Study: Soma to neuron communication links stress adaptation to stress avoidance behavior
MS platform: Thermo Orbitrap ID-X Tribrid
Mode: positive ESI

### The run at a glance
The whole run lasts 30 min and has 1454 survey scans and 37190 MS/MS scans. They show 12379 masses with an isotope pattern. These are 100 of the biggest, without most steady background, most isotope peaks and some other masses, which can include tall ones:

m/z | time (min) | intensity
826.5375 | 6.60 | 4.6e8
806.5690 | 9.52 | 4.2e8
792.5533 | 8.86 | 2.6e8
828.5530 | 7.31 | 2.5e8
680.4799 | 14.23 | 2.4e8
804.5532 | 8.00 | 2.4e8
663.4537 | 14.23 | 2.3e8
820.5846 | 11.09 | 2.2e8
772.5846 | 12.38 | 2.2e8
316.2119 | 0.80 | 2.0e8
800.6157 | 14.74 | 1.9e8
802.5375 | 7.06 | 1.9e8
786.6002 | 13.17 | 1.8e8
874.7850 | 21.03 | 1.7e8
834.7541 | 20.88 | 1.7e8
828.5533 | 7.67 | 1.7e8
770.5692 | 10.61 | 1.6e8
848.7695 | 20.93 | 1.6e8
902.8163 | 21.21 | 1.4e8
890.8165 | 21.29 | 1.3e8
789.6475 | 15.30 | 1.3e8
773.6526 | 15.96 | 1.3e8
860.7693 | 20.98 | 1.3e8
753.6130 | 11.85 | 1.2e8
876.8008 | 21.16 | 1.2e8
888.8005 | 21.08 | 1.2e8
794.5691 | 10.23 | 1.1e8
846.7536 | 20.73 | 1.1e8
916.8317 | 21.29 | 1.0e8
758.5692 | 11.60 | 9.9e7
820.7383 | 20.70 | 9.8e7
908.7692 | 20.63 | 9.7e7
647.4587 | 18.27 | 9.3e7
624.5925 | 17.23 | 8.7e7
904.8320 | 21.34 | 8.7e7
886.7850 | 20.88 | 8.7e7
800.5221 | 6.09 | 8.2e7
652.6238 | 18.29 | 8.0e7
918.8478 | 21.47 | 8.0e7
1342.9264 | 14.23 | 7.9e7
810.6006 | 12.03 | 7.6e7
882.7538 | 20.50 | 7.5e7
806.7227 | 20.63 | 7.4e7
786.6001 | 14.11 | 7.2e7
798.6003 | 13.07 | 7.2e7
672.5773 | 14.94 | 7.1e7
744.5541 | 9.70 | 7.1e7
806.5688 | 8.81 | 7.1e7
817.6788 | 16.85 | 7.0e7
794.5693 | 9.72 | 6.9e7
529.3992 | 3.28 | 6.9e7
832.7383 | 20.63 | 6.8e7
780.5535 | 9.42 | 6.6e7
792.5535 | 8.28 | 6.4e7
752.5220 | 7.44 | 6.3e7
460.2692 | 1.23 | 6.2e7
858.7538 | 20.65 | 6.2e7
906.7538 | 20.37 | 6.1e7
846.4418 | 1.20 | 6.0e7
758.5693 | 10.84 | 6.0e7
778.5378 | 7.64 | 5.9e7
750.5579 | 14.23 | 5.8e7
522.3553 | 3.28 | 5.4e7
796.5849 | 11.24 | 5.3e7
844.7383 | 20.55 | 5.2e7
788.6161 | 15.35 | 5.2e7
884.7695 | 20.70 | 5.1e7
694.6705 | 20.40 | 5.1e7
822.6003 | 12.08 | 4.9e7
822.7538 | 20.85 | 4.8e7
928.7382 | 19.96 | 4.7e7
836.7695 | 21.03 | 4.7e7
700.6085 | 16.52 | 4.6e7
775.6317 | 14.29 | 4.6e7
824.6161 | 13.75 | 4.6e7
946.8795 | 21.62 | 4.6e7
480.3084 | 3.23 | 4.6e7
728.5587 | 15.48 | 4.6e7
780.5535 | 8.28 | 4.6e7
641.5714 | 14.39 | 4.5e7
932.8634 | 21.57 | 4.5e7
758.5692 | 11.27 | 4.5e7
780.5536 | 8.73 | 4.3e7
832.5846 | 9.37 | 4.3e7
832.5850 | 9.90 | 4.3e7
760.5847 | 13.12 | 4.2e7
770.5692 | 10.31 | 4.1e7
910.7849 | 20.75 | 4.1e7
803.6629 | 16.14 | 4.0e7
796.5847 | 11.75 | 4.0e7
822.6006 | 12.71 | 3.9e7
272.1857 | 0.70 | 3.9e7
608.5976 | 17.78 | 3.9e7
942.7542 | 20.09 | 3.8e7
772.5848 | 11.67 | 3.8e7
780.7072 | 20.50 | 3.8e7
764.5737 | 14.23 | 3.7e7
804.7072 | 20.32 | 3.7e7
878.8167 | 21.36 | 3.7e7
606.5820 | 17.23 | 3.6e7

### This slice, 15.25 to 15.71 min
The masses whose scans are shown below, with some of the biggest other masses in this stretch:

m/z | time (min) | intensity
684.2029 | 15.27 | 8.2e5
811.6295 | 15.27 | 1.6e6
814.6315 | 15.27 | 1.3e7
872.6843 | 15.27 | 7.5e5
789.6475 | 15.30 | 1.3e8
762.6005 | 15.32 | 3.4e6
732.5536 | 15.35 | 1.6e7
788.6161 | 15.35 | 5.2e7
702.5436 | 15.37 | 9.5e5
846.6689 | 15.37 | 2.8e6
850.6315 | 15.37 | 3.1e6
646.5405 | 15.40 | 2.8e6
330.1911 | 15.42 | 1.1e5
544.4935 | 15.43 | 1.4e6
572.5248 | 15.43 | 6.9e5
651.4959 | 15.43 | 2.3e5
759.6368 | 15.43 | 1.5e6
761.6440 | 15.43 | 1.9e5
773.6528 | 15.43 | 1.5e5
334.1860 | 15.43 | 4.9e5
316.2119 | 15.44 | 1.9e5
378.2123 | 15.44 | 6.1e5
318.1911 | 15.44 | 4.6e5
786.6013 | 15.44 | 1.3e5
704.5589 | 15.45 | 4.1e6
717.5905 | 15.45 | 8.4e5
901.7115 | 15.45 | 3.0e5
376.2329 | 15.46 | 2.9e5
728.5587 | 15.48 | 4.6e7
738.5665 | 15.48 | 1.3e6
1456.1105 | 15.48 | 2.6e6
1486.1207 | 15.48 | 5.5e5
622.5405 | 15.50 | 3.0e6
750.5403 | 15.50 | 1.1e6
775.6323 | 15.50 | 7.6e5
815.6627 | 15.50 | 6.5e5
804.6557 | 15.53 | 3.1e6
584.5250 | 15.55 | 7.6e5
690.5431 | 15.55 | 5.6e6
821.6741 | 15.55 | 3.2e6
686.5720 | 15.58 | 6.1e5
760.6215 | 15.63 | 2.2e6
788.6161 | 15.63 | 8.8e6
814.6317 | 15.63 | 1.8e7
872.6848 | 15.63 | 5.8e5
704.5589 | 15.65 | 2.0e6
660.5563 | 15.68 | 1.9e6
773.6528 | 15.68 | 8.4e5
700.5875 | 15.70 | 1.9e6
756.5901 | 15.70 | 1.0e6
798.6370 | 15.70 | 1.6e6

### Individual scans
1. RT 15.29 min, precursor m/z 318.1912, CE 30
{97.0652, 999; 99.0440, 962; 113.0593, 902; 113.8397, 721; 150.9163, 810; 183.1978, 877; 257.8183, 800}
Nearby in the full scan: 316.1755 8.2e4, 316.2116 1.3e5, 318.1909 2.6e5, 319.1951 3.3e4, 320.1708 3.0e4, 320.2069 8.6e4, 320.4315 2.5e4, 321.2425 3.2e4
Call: The ion is C15H28NO6+. This scan alone may not settle the call.

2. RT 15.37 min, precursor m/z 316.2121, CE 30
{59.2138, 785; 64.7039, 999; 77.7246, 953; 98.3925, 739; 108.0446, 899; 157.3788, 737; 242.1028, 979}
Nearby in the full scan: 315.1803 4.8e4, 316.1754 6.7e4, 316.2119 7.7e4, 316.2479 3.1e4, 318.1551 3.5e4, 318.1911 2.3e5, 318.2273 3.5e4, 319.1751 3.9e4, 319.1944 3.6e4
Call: Tentative composition C16H30NO5+. This scan alone may not settle the call. Some main peaks are unassigned, so the spectrum may be mixed. The spectrum may be mixed.

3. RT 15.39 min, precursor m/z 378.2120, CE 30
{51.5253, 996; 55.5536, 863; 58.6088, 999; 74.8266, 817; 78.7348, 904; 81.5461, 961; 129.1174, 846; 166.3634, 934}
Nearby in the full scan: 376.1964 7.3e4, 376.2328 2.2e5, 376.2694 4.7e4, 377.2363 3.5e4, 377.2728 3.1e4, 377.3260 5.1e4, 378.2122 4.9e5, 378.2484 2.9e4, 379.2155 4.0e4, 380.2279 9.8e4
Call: Tentative composition C17H32NO8+. This scan alone may not settle the call. Some main peaks are unassigned, so the spectrum may be mixed.

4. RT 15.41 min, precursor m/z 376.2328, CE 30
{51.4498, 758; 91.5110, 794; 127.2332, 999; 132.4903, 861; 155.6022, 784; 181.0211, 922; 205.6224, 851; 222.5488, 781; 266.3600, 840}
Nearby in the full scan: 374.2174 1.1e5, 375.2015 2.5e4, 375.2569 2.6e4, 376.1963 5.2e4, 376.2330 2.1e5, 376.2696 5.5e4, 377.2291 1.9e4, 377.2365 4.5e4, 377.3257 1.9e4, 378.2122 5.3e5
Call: Tentative composition C18H34NO7+. This scan alone may not settle the call. Some main peaks are unassigned, so the spectrum may be mixed.

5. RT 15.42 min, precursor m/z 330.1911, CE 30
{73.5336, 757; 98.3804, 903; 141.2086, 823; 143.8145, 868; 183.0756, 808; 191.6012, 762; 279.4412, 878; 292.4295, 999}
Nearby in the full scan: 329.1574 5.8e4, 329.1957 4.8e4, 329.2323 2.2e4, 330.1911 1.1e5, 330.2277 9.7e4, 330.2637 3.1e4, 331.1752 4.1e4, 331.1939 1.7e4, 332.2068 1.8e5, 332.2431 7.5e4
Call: Tentative composition C16H28NO6+. This scan alone may not settle the call. Some main peaks are unassigned, so the spectrum may be mixed. The spectrum may be mixed.

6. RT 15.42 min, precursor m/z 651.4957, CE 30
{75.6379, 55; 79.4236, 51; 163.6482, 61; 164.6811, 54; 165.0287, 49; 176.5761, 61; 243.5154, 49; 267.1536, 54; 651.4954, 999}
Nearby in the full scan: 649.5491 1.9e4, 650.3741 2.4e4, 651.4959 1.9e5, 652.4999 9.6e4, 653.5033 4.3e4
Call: The ion is C40H68NaO5+. Another ion of the same compound would help confirm this.

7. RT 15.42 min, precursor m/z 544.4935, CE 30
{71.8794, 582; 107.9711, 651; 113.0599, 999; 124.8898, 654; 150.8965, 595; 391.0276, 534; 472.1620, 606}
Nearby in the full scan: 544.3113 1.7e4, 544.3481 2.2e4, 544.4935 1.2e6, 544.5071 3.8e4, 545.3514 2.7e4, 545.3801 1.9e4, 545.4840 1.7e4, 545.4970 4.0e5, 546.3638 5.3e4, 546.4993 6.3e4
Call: Tentative composition C32H66NO5+. Some main peaks are unassigned, so the spectrum may be mixed.

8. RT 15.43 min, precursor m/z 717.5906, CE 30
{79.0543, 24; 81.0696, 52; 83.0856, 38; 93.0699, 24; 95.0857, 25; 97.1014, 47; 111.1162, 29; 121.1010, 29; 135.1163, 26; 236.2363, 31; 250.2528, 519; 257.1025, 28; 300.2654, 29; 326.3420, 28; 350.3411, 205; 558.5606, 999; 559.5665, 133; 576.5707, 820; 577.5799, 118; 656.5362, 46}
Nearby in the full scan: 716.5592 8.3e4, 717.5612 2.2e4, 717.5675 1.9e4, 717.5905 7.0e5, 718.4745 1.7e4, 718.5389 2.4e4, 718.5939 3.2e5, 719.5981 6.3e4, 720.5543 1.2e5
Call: Assigned product ions: 576.5707 C38H74NO2+, 558.5606 C38H72NO+, 350.3411 C23H44NO+, 250.2528 C17H32N+, 97.1014 C7H13+, 81.0696 C6H9+. Probably PE-Cer 38:1;O2, C40H81N2O6P, as [M+H]+.

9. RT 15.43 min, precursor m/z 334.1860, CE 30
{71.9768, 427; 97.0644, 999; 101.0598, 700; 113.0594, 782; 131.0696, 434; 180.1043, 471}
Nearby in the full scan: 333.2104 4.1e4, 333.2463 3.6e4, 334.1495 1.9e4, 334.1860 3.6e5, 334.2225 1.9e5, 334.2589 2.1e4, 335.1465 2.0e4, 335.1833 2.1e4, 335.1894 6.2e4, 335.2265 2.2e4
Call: Fragments: 131.0696 C6H11O3+, 113.0594 C6H9O2+, 101.0598 C5H9O2+, 97.0644 C6H9O+. C15H28NO7+; most likely C15H24O7 as [M+NH4]+. No structure assigned.

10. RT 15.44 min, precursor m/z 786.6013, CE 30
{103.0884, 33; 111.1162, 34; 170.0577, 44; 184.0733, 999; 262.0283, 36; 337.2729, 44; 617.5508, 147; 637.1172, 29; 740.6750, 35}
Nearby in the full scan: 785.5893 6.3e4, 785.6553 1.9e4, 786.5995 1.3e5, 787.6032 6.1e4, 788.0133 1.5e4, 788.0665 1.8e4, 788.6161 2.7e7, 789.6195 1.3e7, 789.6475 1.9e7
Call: Fragment formulas: 617.5508 C40H73O4+, 337.2729 C21H37O3+, 184.0733 C5H15NO4P+, 170.0577 C4H13NO4P+. Lipid: PC 36:2 (C44H84NO8P, [M+H]+).

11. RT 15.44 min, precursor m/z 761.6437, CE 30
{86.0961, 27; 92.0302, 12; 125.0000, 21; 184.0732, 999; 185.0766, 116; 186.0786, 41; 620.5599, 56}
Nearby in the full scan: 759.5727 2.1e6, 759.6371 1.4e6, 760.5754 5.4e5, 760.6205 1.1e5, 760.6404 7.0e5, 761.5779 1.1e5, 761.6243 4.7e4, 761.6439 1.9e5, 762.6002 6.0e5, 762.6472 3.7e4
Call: [M+H]+ of SM 38:1;O2, C43H87N2O6P. The selected precursor is its M+2 isotope peak.

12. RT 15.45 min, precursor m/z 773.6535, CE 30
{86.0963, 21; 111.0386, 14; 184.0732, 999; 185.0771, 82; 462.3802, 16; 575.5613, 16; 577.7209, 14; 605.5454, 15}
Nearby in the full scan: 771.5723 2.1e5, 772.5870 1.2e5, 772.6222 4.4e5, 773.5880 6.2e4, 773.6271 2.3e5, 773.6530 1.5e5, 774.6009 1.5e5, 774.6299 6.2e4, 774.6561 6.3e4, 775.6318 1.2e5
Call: [M+H]+ of SM 39:1;O2, C44H89N2O6P.

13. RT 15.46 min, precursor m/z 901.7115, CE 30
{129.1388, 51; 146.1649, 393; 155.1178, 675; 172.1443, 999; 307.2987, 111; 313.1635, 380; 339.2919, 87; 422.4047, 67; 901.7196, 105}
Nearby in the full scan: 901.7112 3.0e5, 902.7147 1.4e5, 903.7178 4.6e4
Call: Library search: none. No formula scored well. Small ions: 172.1443 C8H18N3O+, 155.1178 C8H15N2O+, 146.1649 C7H20N3+, 129.1388 C7H17N2+.

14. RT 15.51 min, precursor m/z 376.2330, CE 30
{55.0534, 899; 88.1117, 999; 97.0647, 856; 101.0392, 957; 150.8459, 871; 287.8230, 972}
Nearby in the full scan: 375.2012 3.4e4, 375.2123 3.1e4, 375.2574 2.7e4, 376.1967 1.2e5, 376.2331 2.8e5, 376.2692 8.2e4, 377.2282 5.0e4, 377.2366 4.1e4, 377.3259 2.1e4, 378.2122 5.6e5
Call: Tentative composition C18H34NO7+. This scan alone may not settle the call.

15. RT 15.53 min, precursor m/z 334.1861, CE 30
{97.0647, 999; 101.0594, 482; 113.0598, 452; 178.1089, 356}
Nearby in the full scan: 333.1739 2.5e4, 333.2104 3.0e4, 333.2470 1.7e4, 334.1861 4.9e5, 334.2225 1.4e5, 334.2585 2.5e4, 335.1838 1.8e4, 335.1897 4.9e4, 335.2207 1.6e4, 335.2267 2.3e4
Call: The ion is C15H28NO7+. This scan alone may not settle the call.

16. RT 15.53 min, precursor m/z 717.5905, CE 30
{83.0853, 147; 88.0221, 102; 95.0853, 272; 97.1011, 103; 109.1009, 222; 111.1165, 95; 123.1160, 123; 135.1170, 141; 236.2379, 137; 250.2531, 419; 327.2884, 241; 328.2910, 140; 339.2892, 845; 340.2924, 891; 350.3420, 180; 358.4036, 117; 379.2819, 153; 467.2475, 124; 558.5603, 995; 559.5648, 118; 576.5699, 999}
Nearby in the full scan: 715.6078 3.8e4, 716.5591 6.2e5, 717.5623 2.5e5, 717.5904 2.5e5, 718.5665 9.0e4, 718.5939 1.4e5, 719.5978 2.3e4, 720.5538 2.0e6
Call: Fragments: 576.5699 C38H74NO2+, 558.5603 C38H72NO+, 339.2892 C21H39O3+, 250.2531 C17H32N+. A weak lead: PE-Cer 38:1;O2, C40H81N2O6P, [M+H]+. The spectrum may be mixed.

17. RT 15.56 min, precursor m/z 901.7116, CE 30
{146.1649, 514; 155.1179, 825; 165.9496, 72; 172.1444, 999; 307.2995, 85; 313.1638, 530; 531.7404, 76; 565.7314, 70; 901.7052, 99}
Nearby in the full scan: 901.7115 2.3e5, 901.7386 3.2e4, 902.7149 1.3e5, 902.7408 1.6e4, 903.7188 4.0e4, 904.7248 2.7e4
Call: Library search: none. No formula scored well. Small ions: 172.1444 C8H18N3O+, 155.1179 C8H15N2O+, 146.1649 C7H20N3+.

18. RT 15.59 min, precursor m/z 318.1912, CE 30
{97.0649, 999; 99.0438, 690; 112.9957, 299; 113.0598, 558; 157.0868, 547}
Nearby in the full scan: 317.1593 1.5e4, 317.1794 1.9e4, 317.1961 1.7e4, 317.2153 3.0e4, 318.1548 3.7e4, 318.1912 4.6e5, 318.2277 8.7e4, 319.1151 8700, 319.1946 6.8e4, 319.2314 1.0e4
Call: C15H28NO6+; most likely C15H24O6 as [M+NH4]+. No structure assigned. This scan alone may not settle the call.

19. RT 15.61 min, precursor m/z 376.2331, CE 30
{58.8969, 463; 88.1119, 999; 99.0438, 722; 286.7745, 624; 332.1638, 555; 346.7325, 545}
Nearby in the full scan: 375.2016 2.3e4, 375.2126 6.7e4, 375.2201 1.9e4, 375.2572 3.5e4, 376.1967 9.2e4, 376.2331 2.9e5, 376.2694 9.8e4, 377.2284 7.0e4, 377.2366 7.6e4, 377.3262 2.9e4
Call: Tentative composition C18H34NO7+. This scan alone may not settle the call. Some main peaks are unassigned, so the spectrum may be mixed.

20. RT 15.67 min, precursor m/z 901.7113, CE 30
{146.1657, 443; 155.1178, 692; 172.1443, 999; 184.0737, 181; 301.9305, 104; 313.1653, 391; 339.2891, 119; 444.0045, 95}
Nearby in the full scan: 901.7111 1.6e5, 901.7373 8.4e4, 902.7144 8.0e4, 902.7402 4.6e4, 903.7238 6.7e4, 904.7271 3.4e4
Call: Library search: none. No formula scored well. Small ions: 172.1443 C8H18N3O+, 155.1178 C8H15N2O+.

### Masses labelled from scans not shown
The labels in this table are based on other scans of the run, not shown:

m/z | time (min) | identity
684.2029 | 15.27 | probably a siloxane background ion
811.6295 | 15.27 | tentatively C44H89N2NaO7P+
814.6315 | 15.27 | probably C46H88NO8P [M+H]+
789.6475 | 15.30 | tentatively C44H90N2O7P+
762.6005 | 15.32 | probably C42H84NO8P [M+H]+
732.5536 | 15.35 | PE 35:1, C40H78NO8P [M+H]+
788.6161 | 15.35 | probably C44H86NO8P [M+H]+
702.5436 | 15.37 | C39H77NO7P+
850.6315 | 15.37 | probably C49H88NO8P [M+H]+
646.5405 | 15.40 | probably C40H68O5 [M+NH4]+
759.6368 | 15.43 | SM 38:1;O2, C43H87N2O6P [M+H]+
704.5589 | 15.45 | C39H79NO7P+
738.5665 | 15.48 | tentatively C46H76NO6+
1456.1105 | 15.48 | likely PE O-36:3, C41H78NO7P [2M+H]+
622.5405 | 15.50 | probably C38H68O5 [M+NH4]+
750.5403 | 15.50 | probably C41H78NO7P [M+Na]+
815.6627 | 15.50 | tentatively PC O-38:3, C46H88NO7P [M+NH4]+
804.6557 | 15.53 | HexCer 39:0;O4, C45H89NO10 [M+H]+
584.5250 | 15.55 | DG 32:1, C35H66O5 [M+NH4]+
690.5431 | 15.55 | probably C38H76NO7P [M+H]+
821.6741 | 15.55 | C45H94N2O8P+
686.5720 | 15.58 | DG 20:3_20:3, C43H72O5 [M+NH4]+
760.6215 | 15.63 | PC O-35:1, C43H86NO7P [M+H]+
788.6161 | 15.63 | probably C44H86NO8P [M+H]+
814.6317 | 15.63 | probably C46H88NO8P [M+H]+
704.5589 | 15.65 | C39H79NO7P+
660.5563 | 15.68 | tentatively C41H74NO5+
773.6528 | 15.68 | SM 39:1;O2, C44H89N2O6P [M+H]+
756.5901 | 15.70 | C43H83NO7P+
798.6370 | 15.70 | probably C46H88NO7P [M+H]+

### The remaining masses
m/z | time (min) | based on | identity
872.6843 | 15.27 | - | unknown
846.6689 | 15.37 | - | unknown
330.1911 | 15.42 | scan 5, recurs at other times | tentatively C16H28NO6+ (the spectrum may be mixed) (perhaps background, or a peak's tail)
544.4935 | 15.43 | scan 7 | tentatively C32H66NO5+ (the spectrum may be mixed)
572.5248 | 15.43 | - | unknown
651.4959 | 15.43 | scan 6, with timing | probably [M+Na]+ of the molecule that gives 646.5405 (C40H68O5)
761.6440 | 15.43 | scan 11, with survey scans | probably an isotope peak of 759.6368
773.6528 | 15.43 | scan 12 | SM 39:1;O2, C44H89N2O6P [M+H]+
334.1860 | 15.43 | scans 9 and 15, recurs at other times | probably C15H24O7 [M+NH4]+ (perhaps background, or a peak's tail)
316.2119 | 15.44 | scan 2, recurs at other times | tentatively C16H30NO5+ (the spectrum may be mixed) (perhaps background, or a peak's tail)
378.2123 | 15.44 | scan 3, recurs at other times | tentatively C17H32NO8+ (the spectrum may be mixed) (perhaps background, or a peak's tail)
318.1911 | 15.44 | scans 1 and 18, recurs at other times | probably C15H24O6 [M+NH4]+ (perhaps background, or a peak's tail)
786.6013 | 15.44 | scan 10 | PC 36:2, C44H84NO8P [M+H]+
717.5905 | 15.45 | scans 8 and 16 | likely PE-Cer 38:1;O2, C40H81N2O6P [M+H]+
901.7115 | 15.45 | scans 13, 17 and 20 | unknown
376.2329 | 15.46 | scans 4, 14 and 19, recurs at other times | tentatively C18H34NO7+ (the spectrum may be mixed) (perhaps background, or a peak's tail)
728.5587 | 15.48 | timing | probably [M+H]+ of the molecule that gives 1456.1105 (likely PE O-36:3)
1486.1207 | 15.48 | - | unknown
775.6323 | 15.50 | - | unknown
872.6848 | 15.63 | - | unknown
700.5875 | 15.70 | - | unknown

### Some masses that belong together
- At 15.40 min, 2 masses probably come from one molecule, C40H68O5: 646.5405 [M+NH4]+ and 651.4959 [M+Na]+.
- At 15.48 min, 2 masses probably come from one molecule, likely PE O-36:3 (C41H78NO7P): 1456.1105 [2M+H]+ and 728.5587 [M+H]+.